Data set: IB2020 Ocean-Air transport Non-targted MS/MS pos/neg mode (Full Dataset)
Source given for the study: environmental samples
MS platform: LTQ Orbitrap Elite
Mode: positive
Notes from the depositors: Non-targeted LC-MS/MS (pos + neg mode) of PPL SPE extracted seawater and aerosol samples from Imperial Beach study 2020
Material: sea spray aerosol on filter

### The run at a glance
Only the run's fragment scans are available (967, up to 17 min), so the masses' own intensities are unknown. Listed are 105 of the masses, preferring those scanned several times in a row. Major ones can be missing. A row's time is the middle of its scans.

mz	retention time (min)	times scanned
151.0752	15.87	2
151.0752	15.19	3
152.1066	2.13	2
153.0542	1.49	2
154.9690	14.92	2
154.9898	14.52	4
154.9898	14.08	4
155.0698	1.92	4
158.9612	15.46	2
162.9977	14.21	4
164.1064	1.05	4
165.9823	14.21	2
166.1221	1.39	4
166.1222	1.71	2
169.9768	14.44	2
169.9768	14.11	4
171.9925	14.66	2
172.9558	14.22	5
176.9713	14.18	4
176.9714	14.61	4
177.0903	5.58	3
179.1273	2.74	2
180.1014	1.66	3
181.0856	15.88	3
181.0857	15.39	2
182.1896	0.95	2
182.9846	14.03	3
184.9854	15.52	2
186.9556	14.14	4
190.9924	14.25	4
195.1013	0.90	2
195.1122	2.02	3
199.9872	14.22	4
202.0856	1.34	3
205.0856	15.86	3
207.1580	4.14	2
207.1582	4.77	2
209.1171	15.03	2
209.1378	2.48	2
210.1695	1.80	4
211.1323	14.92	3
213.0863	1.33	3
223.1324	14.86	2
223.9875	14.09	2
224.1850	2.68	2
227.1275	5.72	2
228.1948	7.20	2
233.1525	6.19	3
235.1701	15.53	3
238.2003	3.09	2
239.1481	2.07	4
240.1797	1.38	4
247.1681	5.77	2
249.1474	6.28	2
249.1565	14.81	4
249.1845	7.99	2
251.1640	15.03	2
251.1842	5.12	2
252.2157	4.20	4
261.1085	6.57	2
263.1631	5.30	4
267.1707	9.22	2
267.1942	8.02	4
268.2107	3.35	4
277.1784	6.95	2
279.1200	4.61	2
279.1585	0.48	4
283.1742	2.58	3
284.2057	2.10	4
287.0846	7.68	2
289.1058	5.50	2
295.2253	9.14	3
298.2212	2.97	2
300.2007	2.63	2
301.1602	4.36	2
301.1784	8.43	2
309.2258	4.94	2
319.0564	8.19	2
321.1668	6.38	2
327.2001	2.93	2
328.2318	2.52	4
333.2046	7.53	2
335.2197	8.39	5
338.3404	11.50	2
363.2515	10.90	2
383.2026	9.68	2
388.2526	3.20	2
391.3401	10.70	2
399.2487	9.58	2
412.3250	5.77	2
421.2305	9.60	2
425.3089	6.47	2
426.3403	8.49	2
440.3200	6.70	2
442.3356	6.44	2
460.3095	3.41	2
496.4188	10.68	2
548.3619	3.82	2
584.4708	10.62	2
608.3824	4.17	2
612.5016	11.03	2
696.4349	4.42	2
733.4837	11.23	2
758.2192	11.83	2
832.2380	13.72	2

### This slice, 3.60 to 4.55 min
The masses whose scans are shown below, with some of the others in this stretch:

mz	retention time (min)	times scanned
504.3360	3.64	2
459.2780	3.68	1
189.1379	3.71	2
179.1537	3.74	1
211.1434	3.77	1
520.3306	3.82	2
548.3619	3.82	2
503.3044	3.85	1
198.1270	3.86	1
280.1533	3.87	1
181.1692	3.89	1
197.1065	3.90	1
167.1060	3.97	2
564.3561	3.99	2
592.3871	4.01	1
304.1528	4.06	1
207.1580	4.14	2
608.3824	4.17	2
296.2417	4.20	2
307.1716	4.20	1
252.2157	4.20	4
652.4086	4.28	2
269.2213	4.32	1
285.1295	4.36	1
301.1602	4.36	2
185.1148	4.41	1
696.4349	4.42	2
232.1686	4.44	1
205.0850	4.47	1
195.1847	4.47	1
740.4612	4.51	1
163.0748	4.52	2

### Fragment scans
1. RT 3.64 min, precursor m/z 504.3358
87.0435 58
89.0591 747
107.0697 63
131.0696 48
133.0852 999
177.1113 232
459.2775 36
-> Tentatively CCOCCOCCOCCOCCOCCOCCOCCOCCOCCOCCO (C22H46O11, [M+NH4]+). (p = 0.64).
Ranked candidates for C22H46O11 [M+NH4]+:
  CCOCCOCCOCCOCCOCCOCCOCCOCCOCCOCCO 64%
  OCCOCCOCCOCCOCCCCOCCOCCOCCOCCOCCO 3%
  not listed 33%
Assigned peaks:
  87.0435 = C4H7O2+
  89.0591 = C4H9O2+
  107.0697 = C4H11O3+
  131.0696 = C6H11O3+
  133.0852 = C6H13O3+
  177.1113 = C8H17O4+

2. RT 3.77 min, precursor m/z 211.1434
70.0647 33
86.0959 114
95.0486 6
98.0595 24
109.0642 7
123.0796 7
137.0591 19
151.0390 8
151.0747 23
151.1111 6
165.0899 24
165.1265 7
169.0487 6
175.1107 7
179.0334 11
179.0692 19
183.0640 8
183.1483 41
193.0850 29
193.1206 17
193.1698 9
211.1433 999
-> Composition C11H19N2O2+; not identified further. (p = 0.99).
Assigned peaks:
  70.0647 = C4H8N+ (C7H11NO2 lost)
  86.0959 = C5H12N+ (C6H7NO2 lost)
  95.0486 = C6H7O+ (C5H12N2O lost)
  98.0595 = C5H8NO+ (C6H11NO lost)
  109.0642 = C7H9O+ (C4H10N2O lost)
  123.0796 = C8H11O+ (C3H8N2O lost)
  137.0591 = C8H9O2+ (C3H10N2 lost)
  151.0747 = C9H11O2+ (C2H8N2 lost)
  151.1111 = C10H15O+ (CH4N2O lost)
  165.0899 = C10H13O2+ (CH6N2 lost)
  183.1483 = C10H19N2O+ (CO lost)
  211.1433 = precursor

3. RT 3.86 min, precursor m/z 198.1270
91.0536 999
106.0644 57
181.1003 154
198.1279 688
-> Composition C14H16N+; not identified further. (p = 1.00). Class: Benzene and substituted derivatives.
Assigned peaks:
  91.0536 = C7H7+ (C7H9N lost)
  106.0644 = C7H8N+ (C7H8 lost)
  181.1003 = C14H13+ (NH3 lost)
  198.1279 = precursor

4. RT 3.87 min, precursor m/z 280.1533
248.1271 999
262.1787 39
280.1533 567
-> Composition C15H22NO4+; not identified further. (p = 0.98).
Assigned peaks:
  248.1271 = C14H18NO3+ (CH4O lost)
  280.1533 = precursor

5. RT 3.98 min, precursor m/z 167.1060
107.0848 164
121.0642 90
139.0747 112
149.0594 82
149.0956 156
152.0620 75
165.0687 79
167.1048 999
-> Likely formula C10H14O2 ([M+H]+, ion C10H15O2+). (p = 0.89).
Ranked candidates for C10H14O2 [M+H]+:
  Camphorquinone, CC12CCC(C(=O)C1=O)C2(C)C 4%
  Oxocamphor, CC1(C)C2CCC1(C=O)C(=O)C2 4%
  C=C(C)C1CC(=O)C2(C)OC2C1 4%
  6a-hydroxy-3,6-dimethyl-1,3,3a,4-tetrahydropentalen-2-one, CC1=CCC2C(C)C(=O)CC12O 3%
  not listed 85%
Assigned peaks:
  107.0848 = C8H11+ (C2H4O2 lost)
  121.0642 = C8H9O+ (C2H6O lost)
  139.0747 = C8H11O2+ (C2H4 lost)
  149.0956 = C10H13O+ (H2O lost)
  167.1048 = precursor

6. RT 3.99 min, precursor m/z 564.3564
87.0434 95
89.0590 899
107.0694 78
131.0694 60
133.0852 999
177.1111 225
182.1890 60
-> Tentative: dodecaethylene glycol (C24H50O13, [M+NH4]+), OCCOCCOCCOCCOCCOCCOCCOCCOCCOCCOCCOCCO, or a close isomer. Class: Organic oxygen compounds > Organooxygen compounds.
Assigned peaks:
  87.0434 = C4H7O2+
  89.0590 = C4H9O2+
  131.0694 = C6H11O3+
  133.0852 = C6H13O3+
  177.1111 = C8H17O4+

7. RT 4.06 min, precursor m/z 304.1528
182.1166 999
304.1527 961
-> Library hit: Cocaine; C17H21NO4; [M+H]+; COC(=O)C1C(OC(=O)c2ccccc2)CC2CCC1N2C. Compound class: Benzenoids > Benzene and substituted derivatives.
Assigned peaks:
  182.1166 = C10H16NO2+ (C7H6O2 lost)
  304.1527 = precursor

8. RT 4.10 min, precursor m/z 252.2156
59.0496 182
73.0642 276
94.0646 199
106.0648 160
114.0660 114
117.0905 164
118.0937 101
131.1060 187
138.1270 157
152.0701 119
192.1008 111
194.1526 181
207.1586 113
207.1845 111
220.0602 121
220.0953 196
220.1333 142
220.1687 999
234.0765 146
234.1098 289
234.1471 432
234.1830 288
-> Tentative composition C12H30NO4+. A better scan would help confirm this.

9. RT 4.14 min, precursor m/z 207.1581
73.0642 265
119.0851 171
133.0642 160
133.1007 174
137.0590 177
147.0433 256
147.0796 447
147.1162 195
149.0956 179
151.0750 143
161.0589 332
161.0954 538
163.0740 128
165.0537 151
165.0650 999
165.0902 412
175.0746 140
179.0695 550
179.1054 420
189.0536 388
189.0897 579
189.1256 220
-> Composition C10H23O4+; not identified further. A better scan would help confirm this.

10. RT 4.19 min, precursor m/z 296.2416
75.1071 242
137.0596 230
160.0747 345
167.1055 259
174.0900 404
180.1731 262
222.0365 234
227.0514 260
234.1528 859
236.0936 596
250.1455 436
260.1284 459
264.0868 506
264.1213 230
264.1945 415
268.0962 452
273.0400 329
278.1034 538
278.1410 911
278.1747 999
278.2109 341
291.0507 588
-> Unassigned.

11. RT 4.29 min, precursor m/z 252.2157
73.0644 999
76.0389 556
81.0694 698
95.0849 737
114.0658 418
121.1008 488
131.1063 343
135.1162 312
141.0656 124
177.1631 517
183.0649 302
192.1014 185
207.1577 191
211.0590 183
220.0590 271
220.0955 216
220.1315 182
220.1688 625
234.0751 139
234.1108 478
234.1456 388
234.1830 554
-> Tentative composition C12H30NO4+. A better scan would help confirm this.

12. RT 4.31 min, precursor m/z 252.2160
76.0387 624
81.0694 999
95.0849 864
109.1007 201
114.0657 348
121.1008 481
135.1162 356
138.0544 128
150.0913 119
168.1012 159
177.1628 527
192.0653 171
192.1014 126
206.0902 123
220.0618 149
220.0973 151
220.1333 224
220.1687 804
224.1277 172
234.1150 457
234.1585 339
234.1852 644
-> Tentative composition C12H30NO4+. A better scan would help confirm this.

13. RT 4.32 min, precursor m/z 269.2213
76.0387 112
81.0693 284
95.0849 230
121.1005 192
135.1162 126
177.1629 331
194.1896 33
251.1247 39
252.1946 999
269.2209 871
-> Likely formula C15H28N2O2 ([M+H]+, ion C15H29N2O2+). (p = 0.70).
Assigned peaks:
  76.0387 = C2H6NO2+ (C13H23N lost)
  81.0693 = C6H9+ (C9H20N2O2 lost)
  95.0849 = C7H11+ (C8H18N2O2 lost)
  121.1005 = C9H13+ (C6H16N2O2 lost)
  135.1162 = C10H15+ (C5H14N2O2 lost)
  177.1629 = C13H21+ (C2H8N2O2 lost)
  252.1946 = C15H26NO2+ (NH3 lost)
  269.2209 = precursor

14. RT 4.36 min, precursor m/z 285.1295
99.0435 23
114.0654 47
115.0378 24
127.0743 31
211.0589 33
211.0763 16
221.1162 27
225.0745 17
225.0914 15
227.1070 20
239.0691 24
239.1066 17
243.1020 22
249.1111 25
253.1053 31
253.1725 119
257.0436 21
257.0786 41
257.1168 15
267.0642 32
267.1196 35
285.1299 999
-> Losses from the precursor: H2O to 267.1196. Fragments with one fitting formula: 127.0743 C7H11O2+, 114.0654 C4H8N3O+, 99.0435 C5H7O2+.

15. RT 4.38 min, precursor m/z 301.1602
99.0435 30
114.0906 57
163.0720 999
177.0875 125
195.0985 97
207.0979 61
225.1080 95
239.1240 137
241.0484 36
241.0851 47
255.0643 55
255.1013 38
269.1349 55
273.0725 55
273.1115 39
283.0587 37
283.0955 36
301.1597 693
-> Tentative composition C11H21N6O4+. (p = 0.70).
Ranked candidates for C11H20N6O4 [M+H]+:
  COCNc1nc(NC(C)=O)nc(N(COC)COC)n1 10%
  not listed 90%
Assigned peaks:
  114.0906 = C6H12NO+ (C5H9N5O3 lost)
  163.0720 = C6H7N6+
  195.0985 = C7H11N6O+ (C4H10O3 lost)
  207.0979 = C8H11N6O+
  225.1080 = C8H13N6O2+ (C3H8O2 lost)
  239.1240 = C9H15N6O2+ (C2H6O2 lost)
  269.1349 = C10H17N6O3+ (CH4O lost)
  301.1597 = precursor

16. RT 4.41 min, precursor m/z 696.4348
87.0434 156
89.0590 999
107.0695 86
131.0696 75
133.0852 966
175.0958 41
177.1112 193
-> Likely HO-PEG15-OH, OCCOCCOCCOCCOCCOCCOCCOCCOCCOCCOCCOCCOCCOCCOCCO (C30H62O16, [M+NH4]+). (p = 0.89). Class: Organooxygen compounds.
Ranked candidates for C30H62O16 [M+NH4]+:
  HO-PEG15-OH, OCCOCCOCCOCCOCCOCCOCCOCCOCCOCCOCCOCCOCCOCCOCCO 89%
  not listed 11%
Assigned peaks:
  87.0434 = C4H7O2+
  89.0590 = C4H9O2+
  107.0695 = C4H11O3+
  131.0696 = C6H11O3+
  133.0852 = C6H13O3+
  175.0958 = C8H15O4+
  177.1112 = C8H17O4+

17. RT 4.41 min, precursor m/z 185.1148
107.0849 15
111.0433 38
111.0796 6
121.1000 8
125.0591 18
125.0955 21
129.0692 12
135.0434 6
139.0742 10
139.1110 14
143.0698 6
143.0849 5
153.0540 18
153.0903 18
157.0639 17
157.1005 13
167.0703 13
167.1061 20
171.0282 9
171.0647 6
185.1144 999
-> Losses from the precursor: C2H6O to 139.0742, CH2O2 + H2O to 121.1000. Fragments with one fitting formula: 167.1061 C10H15O2+, 153.0903 C9H13O2+, 143.0698 C7H11O3+, 139.1110 C9H15O+, 125.0955 C8H13O+, 125.0591 C7H9O2+, 111.0796 C7H11O+, 111.0433 C6H7O2+, 107.0849 C8H11+.

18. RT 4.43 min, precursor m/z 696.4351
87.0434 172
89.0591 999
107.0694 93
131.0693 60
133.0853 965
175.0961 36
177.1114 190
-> Likely HO-PEG15-OH, OCCOCCOCCOCCOCCOCCOCCOCCOCCOCCOCCOCCOCCOCCOCCO (C30H62O16, [M+NH4]+). (p = 0.89). Class: Organooxygen compounds.
Ranked candidates for C30H62O16 [M+NH4]+:
  HO-PEG15-OH, OCCOCCOCCOCCOCCOCCOCCOCCOCCOCCOCCOCCOCCOCCOCCO 89%
  not listed 11%
Assigned peaks:
  87.0434 = C4H7O2+
  89.0591 = C4H9O2+
  107.0694 = C4H11O3+
  131.0693 = C6H11O3+
  133.0853 = C6H13O3+
  177.1114 = C8H17O4+

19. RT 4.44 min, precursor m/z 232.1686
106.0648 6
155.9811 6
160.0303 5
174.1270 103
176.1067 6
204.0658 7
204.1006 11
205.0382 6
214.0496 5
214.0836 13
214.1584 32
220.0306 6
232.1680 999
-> Tentative composition C15H22NO+. (p = 0.83).
Assigned peaks:
  106.0648 = C7H8N+ (C8H14O lost)
  174.1270 = C12H16N+ (C3H6O lost)
  176.1067 = C11H14NO+ (C4H8 lost)
  214.1584 = C15H20N+ (H2O lost)
  232.1680 = precursor

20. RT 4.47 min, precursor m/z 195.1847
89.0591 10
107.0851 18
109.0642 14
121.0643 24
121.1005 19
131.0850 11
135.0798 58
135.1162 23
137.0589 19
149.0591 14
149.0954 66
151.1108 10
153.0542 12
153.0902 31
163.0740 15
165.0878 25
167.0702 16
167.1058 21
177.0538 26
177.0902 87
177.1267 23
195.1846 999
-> Fragments with one fitting formula: 135.1162 C10H15+, 121.1005 C9H13+, 107.0851 C8H11+.

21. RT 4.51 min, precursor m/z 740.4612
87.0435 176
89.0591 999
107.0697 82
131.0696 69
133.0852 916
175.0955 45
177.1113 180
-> Likely HO-PEG16-OH, OCCOCCOCCOCCOCCOCCOCCOCCOCCOCCOCCOCCOCCOCCOCCOCCO (C32H66O17, [M+NH4]+). (p = 0.84). Class: Organooxygen compounds.
Ranked candidates for C32H66O17 [M+NH4]+:
  HO-PEG16-OH, OCCOCCOCCOCCOCCOCCOCCOCCOCCOCCOCCOCCOCCOCCOCCOCCO 84%
  not listed 16%
Assigned peaks:
  87.0435 = C4H7O2+
  89.0591 = C4H9O2+
  107.0697 = C4H11O3+
  131.0696 = C6H11O3+
  133.0852 = C6H13O3+
  175.0955 = C8H15O4+
  177.1113 = C8H17O4+

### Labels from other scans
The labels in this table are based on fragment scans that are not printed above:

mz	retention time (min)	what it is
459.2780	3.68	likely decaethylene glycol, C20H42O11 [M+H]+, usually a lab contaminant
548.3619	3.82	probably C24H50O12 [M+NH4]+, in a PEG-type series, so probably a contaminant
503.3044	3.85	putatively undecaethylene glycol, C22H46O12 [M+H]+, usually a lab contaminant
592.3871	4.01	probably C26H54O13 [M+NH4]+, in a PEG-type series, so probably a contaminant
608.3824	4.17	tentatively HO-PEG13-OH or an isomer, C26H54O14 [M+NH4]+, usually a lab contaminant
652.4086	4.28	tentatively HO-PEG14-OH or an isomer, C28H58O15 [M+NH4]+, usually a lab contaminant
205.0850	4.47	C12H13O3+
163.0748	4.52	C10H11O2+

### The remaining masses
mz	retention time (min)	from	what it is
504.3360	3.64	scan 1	tentatively CCOCCOCCOCCOCCOCCOCCOCCOCCOCCOCCO, C22H46O11 [M+NH4]+, usually a lab contaminant
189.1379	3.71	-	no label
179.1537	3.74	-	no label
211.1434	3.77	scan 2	C11H19N2O2+
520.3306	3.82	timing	probably [M+NH4]+ of the molecule that gives 503.3044 (putatively undecaethylene glycol), usually a lab contaminant
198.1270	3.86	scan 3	C14H16N+
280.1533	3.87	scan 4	C15H22NO4+
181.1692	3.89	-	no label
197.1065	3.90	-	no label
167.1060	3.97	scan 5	probably C10H14O2 [M+H]+
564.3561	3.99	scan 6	tentatively dodecaethylene glycol or an isomer, C24H50O13 [M+NH4]+, usually a lab contaminant
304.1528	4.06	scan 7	putatively Cocaine, C17H21NO4 [M+H]+
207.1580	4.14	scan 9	probably C10H23O4+
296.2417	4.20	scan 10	no label
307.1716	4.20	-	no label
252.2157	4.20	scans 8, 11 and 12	tentatively C12H30NO4+
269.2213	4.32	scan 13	probably C15H28N2O2 [M+H]+
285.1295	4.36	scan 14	no label
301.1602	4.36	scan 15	tentatively C11H21N6O4+
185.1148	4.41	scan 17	no label
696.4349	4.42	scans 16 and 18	likely HO-PEG15-OH, C30H62O16 [M+NH4]+, usually a lab contaminant
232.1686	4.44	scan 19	tentatively C15H22NO+
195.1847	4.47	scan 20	no label
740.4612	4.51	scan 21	likely HO-PEG16-OH, C32H66O17 [M+NH4]+, usually a lab contaminant

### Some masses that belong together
- At 3.85 min, 2 masses probably come from one molecule, putatively undecaethylene glycol (C22H46O12), usually a lab contaminant: 503.3044 [M+H]+ and 520.3306 [M+NH4]+.